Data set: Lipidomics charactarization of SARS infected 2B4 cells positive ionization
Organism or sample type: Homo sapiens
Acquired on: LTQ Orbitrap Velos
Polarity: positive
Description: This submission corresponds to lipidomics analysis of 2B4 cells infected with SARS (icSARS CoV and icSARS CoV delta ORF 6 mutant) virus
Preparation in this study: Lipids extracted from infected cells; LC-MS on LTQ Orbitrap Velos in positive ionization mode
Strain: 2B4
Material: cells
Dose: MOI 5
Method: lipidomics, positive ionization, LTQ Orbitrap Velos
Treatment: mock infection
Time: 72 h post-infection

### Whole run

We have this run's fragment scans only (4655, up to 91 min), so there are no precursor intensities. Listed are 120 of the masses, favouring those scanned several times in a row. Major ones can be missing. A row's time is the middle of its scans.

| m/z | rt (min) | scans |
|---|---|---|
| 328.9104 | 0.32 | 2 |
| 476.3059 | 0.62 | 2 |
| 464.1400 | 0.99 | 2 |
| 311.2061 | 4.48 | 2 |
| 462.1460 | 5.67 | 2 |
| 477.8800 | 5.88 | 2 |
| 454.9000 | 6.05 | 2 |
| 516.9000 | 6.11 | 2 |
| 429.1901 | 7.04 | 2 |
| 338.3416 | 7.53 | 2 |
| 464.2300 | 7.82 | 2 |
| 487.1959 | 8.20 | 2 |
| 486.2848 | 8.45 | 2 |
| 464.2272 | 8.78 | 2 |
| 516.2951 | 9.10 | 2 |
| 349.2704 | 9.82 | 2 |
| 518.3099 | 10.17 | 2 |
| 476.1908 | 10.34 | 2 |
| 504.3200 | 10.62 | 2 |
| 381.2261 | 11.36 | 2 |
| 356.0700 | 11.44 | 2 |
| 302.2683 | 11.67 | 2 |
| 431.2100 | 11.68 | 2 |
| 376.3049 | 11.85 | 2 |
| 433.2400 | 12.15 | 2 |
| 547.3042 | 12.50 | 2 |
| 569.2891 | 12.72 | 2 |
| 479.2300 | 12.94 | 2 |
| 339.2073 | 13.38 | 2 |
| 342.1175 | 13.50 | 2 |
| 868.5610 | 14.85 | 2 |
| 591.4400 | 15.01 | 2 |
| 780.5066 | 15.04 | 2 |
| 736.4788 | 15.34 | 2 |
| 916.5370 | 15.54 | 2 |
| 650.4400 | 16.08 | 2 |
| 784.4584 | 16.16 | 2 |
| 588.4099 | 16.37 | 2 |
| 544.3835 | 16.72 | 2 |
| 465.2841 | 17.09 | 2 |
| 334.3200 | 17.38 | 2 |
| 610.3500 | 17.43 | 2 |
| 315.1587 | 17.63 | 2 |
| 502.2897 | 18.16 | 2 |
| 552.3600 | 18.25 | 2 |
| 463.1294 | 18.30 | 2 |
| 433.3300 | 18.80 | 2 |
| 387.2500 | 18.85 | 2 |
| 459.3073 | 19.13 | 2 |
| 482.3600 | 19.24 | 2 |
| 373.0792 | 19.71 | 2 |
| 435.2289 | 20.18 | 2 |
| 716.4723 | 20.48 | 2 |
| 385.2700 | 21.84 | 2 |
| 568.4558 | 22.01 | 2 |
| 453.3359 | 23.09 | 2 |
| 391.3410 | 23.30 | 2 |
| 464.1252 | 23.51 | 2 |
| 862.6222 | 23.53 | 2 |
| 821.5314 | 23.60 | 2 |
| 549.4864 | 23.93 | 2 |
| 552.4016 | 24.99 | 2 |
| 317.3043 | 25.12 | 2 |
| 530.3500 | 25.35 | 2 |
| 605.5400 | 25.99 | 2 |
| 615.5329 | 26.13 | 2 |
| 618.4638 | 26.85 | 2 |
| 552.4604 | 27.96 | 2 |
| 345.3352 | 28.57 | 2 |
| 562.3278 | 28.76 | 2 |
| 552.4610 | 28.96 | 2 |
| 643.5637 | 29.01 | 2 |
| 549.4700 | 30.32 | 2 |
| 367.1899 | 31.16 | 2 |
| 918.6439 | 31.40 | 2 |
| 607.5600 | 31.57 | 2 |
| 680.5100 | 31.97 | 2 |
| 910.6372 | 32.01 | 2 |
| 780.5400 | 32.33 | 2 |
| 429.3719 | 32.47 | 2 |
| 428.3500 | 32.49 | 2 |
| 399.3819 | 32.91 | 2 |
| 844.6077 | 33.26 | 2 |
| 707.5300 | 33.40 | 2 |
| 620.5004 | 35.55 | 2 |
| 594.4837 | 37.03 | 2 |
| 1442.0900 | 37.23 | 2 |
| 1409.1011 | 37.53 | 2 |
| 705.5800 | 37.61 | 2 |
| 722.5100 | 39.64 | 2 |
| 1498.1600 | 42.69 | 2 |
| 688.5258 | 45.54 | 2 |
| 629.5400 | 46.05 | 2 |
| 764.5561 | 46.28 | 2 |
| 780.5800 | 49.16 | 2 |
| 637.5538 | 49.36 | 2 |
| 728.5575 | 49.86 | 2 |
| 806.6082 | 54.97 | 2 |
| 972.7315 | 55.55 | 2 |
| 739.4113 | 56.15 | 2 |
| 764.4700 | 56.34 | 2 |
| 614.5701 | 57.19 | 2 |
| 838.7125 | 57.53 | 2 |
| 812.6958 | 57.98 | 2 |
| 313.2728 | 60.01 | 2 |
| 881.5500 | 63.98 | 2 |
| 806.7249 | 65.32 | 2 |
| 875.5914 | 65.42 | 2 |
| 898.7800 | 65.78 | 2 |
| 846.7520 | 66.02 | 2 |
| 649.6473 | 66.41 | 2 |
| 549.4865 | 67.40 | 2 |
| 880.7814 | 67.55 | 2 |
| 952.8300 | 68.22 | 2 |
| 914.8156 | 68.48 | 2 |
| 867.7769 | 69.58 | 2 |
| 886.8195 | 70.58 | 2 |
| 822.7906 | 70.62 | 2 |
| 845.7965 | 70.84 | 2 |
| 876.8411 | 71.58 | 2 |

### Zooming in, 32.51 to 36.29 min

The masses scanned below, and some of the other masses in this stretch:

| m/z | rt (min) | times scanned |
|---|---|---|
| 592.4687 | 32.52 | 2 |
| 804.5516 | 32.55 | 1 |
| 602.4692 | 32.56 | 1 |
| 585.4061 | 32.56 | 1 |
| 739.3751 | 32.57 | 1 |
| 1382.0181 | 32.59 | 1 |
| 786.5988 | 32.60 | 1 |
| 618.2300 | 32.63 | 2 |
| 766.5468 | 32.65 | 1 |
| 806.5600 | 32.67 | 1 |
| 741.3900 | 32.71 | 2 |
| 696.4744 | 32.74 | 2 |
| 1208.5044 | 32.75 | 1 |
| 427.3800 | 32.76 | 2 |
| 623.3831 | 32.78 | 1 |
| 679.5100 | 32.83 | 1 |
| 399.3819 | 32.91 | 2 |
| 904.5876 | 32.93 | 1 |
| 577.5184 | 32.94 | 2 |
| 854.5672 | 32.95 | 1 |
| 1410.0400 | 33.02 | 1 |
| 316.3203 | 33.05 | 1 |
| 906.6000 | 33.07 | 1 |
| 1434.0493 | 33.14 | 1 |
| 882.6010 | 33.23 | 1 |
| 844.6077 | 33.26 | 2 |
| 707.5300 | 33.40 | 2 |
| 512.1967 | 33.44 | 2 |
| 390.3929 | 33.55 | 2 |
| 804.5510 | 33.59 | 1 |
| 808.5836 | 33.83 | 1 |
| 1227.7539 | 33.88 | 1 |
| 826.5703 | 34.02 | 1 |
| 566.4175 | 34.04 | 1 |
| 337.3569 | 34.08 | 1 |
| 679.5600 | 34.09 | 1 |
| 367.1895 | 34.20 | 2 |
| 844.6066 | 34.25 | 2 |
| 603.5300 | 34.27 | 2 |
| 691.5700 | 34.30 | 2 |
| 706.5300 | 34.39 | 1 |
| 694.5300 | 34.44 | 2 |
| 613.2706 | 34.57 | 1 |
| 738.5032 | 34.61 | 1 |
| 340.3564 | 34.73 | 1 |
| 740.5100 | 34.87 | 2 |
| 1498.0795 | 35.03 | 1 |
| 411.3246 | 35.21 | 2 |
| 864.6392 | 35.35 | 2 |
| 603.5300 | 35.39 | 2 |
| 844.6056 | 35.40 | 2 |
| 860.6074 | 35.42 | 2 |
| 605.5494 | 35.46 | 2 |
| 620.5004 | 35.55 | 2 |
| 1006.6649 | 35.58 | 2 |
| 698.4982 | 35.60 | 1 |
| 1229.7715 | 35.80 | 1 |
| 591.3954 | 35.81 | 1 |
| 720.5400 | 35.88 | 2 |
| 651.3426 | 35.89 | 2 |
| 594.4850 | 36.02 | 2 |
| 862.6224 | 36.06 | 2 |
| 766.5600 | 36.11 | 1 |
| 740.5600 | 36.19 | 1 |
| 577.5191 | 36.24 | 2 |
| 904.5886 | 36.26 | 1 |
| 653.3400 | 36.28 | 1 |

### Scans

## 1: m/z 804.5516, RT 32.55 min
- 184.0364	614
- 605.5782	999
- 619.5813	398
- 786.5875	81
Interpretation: Best ion formula, uncertain: C46H79NO8P+.
Peaks: m/z 184.0364 C4H11NO5P+; m/z 619.5813 C44H75O+

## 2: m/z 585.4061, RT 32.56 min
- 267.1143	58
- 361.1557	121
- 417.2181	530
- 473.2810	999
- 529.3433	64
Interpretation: Best ion formula, uncertain: C36H58O4P+.
Peaks: m/z 267.1143 C14H20O3P+; m/z 361.1557 C20H26O4P+; m/z 417.2181 C24H34O4P+; m/z 473.2810 C28H42O4P+; m/z 529.3433 C32H50O4P+ (loss of C4H8)

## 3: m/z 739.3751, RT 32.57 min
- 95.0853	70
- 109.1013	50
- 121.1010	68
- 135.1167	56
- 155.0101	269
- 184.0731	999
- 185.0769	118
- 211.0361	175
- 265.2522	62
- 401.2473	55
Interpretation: Small ions: 135.1167 C10H15+, 121.1010 C9H13+, 95.0853 C7H11+.

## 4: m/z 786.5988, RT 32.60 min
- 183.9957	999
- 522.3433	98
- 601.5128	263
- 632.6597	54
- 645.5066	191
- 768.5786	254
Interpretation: Best ion formula, uncertain: C44H85NO8P+.

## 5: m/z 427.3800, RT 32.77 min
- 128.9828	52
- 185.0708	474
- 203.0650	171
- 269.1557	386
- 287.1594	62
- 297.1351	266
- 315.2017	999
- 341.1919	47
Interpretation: The ion is C26H51O4+. This scan alone may not settle the call. Much of the strong signal is not assigned to this ion.

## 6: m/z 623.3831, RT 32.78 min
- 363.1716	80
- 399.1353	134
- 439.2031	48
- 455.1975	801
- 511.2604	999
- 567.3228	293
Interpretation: Losses from the precursor: C4H8 to 567.3228. Tentative formulas, best first: C38H56O5P+, score 0.14.

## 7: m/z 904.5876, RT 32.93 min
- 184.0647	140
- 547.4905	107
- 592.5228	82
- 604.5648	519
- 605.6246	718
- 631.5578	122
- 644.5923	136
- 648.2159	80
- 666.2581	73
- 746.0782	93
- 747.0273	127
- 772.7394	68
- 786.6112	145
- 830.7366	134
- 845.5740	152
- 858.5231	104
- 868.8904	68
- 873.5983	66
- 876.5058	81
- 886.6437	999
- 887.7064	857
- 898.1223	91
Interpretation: Best ion formula, uncertain: C47H87NO13P+. This scan alone may not settle the call.
Peaks: m/z 547.4905 C32H67O6+; m/z 604.5648 C39H74NO3+; m/z 605.6246 C41H81O2+; m/z 786.6112 C44H84NO10+; m/z 845.5740 C45H84NO11P+•; m/z 858.5231 C45H79O13P+•

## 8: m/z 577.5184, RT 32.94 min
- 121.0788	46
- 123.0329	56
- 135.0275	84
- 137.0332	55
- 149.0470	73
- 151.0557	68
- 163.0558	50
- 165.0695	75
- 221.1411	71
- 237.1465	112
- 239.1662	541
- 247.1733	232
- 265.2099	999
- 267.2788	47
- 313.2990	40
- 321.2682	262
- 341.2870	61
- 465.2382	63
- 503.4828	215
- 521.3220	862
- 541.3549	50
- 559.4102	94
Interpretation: The ion is C37H69O4+. This scan alone may not settle the call.

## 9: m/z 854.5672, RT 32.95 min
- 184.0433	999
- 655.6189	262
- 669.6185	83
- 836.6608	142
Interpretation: Best ion formula, uncertain: C50H81NO8P+.
Peaks: m/z 655.6189 C48H79+

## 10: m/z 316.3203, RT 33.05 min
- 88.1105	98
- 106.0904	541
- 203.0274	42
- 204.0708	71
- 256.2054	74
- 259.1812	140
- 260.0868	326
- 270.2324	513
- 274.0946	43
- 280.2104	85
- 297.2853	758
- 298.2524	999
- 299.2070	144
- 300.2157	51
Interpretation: Best ion formula, uncertain: C19H42NO2+.

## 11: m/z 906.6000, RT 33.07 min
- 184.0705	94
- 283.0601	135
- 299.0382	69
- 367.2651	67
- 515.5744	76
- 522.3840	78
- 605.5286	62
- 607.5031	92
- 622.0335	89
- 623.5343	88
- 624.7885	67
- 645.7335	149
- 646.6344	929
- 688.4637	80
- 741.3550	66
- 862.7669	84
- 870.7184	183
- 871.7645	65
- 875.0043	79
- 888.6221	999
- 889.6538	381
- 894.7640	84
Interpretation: Best ion formula, uncertain: C47H87NO13P+. The selected precursor is its M+2 isotope peak.

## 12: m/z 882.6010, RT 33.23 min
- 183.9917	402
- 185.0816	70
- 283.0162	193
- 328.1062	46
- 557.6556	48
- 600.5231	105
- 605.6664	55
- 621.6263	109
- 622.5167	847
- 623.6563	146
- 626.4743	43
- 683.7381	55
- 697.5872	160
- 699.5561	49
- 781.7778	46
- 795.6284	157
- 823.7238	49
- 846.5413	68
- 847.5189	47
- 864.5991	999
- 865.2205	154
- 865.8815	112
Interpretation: Best ion formula, uncertain: C52H85NO8P+. This scan alone may not settle the call.

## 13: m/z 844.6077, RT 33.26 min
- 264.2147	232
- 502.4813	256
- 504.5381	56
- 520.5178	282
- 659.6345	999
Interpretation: Likely the lipid PS 40:2 (C46H86NO10P, [M+H]+). This scan alone may not settle the call.
Peaks: m/z 502.4813 C30H64NO4+; m/z 659.6345 C44H83O3+

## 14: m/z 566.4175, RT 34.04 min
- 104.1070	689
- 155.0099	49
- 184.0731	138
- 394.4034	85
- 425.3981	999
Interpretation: The ion is C29H61NO7P+.
Peaks: m/z 104.1070 C5H14NO+; m/z 155.0099 C3H8O5P+; m/z 184.0731 C5H15NO4P+; m/z 394.4034 C26H52NO+; m/z 425.3981 C27H53O3+

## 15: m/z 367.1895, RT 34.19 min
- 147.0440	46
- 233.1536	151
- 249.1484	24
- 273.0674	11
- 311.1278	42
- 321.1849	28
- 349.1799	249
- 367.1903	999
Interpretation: The ion is C23H27O4+.
Peaks: m/z 147.0440 C9H7O2+; m/z 233.1536 C15H21O2+; m/z 249.1484 C15H21O3+; m/z 311.1278 C19H19O4+ (loss of C4H8); m/z 321.1849 C22H25O2+ (loss of CH2O2); m/z 349.1799 C23H25O3+ (loss of H2O); m/z 367.1903 precursor

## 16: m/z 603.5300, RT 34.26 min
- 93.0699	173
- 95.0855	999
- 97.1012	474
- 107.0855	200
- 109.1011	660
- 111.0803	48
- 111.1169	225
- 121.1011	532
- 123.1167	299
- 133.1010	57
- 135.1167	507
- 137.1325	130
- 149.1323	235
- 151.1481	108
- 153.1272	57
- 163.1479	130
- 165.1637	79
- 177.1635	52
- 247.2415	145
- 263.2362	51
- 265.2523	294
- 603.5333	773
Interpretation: C39H71O4+; most likely C39H72O5 as [M+H-H2O]+. No structure assigned. Class: Glycerolipids.
Peaks: m/z 93.0699 C7H9+; m/z 95.0855 C7H11+; m/z 97.1012 C7H13+; m/z 107.0855 C8H11+; m/z 109.1011 C8H13+; m/z 111.0803 C7H11O+; m/z 111.1169 C8H15+; m/z 121.1011 C9H13+; m/z 123.1167 C9H15+; m/z 133.1010 C10H13+; m/z 135.1167 C10H15+; m/z 137.1325 C10H17+; m/z 149.1323 C11H17+; m/z 151.1481 C11H19+; m/z 153.1272 C10H17O+; m/z 163.1479 C12H19+; m/z 165.1637 C12H21+; m/z 177.1635 C13H21+; m/z 247.2415 C18H31+; m/z 263.2362 C18H31O+; m/z 265.2523 C18H33O+; m/z 603.5333 precursor

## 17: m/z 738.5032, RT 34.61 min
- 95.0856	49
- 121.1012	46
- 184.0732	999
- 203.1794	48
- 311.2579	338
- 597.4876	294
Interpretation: The ion is C41H73NO8P+.
Peaks: m/z 95.0856 C7H11+; m/z 121.1012 C9H13+; m/z 184.0732 C5H15NO4P+; m/z 203.1794 C15H23+; m/z 311.2579 C19H35O3+; m/z 597.4876 C39H65O4+

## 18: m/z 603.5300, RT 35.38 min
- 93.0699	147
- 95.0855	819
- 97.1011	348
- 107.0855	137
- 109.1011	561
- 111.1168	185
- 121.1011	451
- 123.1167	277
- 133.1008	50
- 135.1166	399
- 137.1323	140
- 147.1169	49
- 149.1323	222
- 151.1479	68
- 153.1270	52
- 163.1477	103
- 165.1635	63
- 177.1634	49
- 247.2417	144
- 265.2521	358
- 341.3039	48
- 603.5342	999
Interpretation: C39H71O4+; most likely C39H72O5 as [M+H-H2O]+. No structure assigned. Class: Glycerolipids.
Peaks: m/z 93.0699 C7H9+; m/z 95.0855 C7H11+; m/z 97.1011 C7H13+; m/z 107.0855 C8H11+; m/z 109.1011 C8H13+; m/z 111.1168 C8H15+; m/z 121.1011 C9H13+; m/z 123.1167 C9H15+; m/z 133.1008 C10H13+; m/z 135.1166 C10H15+; m/z 137.1323 C10H17+; m/z 147.1169 C11H15+; m/z 149.1323 C11H17+; m/z 151.1479 C11H19+; m/z 153.1270 C10H17O+; m/z 163.1477 C12H19+; m/z 165.1635 C12H21+; m/z 177.1634 C13H21+; m/z 247.2417 C18H31+; m/z 265.2521 C18H33O+; m/z 341.3039 C21H41O3+; m/z 603.5342 precursor

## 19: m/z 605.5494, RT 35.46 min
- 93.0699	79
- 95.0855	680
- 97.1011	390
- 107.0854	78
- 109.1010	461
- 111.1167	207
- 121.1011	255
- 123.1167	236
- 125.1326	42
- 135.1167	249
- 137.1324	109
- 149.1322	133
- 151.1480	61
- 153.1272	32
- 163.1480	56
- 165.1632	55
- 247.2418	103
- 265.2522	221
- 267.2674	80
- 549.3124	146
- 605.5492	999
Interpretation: The ion is C39H73O4+.
Peaks: m/z 93.0699 C7H9+; m/z 95.0855 C7H11+; m/z 97.1011 C7H13+; m/z 107.0854 C8H11+; m/z 109.1010 C8H13+; m/z 111.1167 C8H15+; m/z 121.1011 C9H13+; m/z 123.1167 C9H15+; m/z 125.1326 C9H17+; m/z 135.1167 C10H15+; m/z 137.1324 C10H17+; m/z 149.1322 C11H17+; m/z 151.1480 C11H19+; m/z 153.1272 C10H17O+; m/z 163.1480 C12H19+; m/z 165.1632 C12H21+; m/z 247.2418 C18H31+; m/z 265.2522 C18H33O+; m/z 267.2674 C18H35O+; m/z 605.5492 precursor

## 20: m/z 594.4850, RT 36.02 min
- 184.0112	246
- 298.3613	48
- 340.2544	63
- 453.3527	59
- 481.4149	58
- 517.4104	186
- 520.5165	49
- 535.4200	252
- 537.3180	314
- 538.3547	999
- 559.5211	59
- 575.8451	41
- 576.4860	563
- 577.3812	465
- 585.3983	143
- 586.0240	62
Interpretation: The ion is C32H69NO6P+. This scan alone may not settle the call. Much of the strong signal is not assigned to this ion.

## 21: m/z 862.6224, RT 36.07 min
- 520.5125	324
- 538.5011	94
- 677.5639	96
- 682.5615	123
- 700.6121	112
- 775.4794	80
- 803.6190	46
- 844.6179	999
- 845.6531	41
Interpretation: A weak lead: Hex2Cer 34:1;O2, C46H87NO13, [M+H]+. This scan alone may not settle the call.
Peaks: m/z 682.5615 C40H76NO7+; m/z 844.6179 C46H86NO12+ (loss of H2O)

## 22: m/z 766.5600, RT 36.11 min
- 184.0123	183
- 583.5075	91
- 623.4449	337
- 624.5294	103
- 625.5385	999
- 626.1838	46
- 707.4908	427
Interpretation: Best ion formula, uncertain: C40H81NO10P+. This scan alone may not settle the call.
Peaks: m/z 583.5075 C39H67O3+; m/z 624.5294 C34H75NO6P+; m/z 625.5385 C38H73O6+

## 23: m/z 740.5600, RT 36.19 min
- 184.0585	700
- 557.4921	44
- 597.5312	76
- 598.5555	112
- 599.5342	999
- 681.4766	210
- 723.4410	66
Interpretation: A weak lead: PC O-34:4, C42H78NO7P, [M+H]+. This scan alone may not settle the call.
Peaks: m/z 557.4921 C37H65O3+; m/z 598.5555 C40H72NO2+

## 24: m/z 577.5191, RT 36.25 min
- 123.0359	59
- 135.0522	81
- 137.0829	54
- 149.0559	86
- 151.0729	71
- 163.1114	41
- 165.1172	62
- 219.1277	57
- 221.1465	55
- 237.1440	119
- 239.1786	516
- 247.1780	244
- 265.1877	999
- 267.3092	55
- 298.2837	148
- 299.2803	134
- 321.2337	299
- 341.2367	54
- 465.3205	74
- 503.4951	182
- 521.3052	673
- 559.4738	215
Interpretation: The ion is C37H69O4+. This scan alone may not settle the call. Much of the strong signal is not assigned to this ion.

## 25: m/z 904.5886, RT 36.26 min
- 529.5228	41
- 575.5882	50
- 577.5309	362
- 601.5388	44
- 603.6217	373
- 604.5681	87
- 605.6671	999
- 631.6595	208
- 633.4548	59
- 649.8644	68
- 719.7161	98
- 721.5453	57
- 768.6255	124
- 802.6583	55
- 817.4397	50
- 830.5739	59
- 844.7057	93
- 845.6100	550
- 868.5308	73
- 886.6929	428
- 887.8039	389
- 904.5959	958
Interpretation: Best ion formula, uncertain: C47H87NO13P+. Much of the strong signal is not assigned to this ion.

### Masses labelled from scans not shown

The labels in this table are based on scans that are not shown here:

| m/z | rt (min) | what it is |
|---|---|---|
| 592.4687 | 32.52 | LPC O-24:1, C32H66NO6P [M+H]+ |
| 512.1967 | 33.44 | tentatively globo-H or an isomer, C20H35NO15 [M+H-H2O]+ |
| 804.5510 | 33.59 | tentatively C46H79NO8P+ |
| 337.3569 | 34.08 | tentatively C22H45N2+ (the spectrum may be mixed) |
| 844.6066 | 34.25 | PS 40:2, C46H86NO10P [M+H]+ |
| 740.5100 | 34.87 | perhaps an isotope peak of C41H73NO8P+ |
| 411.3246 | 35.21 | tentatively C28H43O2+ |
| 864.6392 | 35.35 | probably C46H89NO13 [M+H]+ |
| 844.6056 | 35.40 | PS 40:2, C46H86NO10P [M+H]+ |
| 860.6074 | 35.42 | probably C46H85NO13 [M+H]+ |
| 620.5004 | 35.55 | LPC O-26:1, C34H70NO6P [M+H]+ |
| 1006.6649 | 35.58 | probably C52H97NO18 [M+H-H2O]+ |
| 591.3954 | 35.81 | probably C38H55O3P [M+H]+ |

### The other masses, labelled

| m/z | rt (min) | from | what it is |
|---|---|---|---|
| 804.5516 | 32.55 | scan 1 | tentatively C46H79NO8P+ |
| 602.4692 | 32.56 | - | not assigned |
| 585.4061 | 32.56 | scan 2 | tentatively C36H58O4P+ |
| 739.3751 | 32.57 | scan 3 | not assigned |
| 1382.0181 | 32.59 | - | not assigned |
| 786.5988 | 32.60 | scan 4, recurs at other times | tentatively C44H85NO8P+ (perhaps background, or a peak's tail) |
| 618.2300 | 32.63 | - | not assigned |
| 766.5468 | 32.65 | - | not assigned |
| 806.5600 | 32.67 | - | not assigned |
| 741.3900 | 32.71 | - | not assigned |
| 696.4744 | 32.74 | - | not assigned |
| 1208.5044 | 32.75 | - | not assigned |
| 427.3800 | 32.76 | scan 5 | probably C26H51O4+ (the spectrum may be mixed) |
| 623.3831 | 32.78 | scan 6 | not assigned |
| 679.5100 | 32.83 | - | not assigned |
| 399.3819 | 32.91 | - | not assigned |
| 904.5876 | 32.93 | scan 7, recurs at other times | tentatively C47H87NO13P+ (perhaps background, or a peak's tail) |
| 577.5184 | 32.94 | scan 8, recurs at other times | probably C37H69O4+ (perhaps background, or a peak's tail) |
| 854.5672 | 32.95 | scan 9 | tentatively C50H81NO8P+ |
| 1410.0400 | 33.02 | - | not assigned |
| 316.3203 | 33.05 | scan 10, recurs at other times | tentatively C19H42NO2+ (perhaps background, or a peak's tail) |
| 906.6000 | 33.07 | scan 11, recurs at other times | perhaps an isotope peak of C47H87NO13P+ (perhaps background, or a peak's tail) |
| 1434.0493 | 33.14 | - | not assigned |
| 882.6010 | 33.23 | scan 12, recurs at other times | tentatively C52H85NO8P+ (perhaps background, or a peak's tail) |
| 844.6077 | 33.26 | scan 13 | likely PS 40:2, C46H86NO10P [M+H]+ |
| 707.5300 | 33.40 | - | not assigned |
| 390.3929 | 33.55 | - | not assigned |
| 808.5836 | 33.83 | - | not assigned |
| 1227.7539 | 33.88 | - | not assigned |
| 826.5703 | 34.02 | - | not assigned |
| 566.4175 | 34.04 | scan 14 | C29H61NO7P+ |
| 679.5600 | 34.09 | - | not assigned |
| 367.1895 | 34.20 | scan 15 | C23H27O4+ |
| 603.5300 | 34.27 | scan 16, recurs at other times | probably C39H72O5 [M+H-H2O]+ (perhaps background, or a peak's tail) |
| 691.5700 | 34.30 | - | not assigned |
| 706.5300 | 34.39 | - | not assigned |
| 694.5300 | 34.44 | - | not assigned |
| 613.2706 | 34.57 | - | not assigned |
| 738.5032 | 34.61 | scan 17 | C41H73NO8P+ |
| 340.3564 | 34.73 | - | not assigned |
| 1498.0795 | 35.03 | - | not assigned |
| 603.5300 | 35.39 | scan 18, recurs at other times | probably C39H72O5 [M+H-H2O]+ (perhaps background, or a peak's tail) |
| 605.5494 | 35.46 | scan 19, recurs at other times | C39H73O4+ (perhaps background, or a peak's tail) |
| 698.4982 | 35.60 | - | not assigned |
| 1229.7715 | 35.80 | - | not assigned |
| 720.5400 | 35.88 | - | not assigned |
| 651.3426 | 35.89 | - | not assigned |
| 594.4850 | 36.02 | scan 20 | probably C32H69NO6P+ (the spectrum may be mixed) |
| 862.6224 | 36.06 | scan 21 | tentatively Hex2Cer 34:1;O2, C46H87NO13 [M+H]+ |
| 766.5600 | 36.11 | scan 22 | tentatively C40H81NO10P+ |
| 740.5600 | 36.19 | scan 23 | tentatively PC O-34:4, C42H78NO7P [M+H]+ |
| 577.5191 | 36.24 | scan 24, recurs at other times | probably C37H69O4+ (the spectrum may be mixed) (perhaps background, or a peak's tail) |
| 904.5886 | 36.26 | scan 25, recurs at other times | tentatively C47H87NO13P+ (the spectrum may be mixed) (perhaps background, or a peak's tail) |
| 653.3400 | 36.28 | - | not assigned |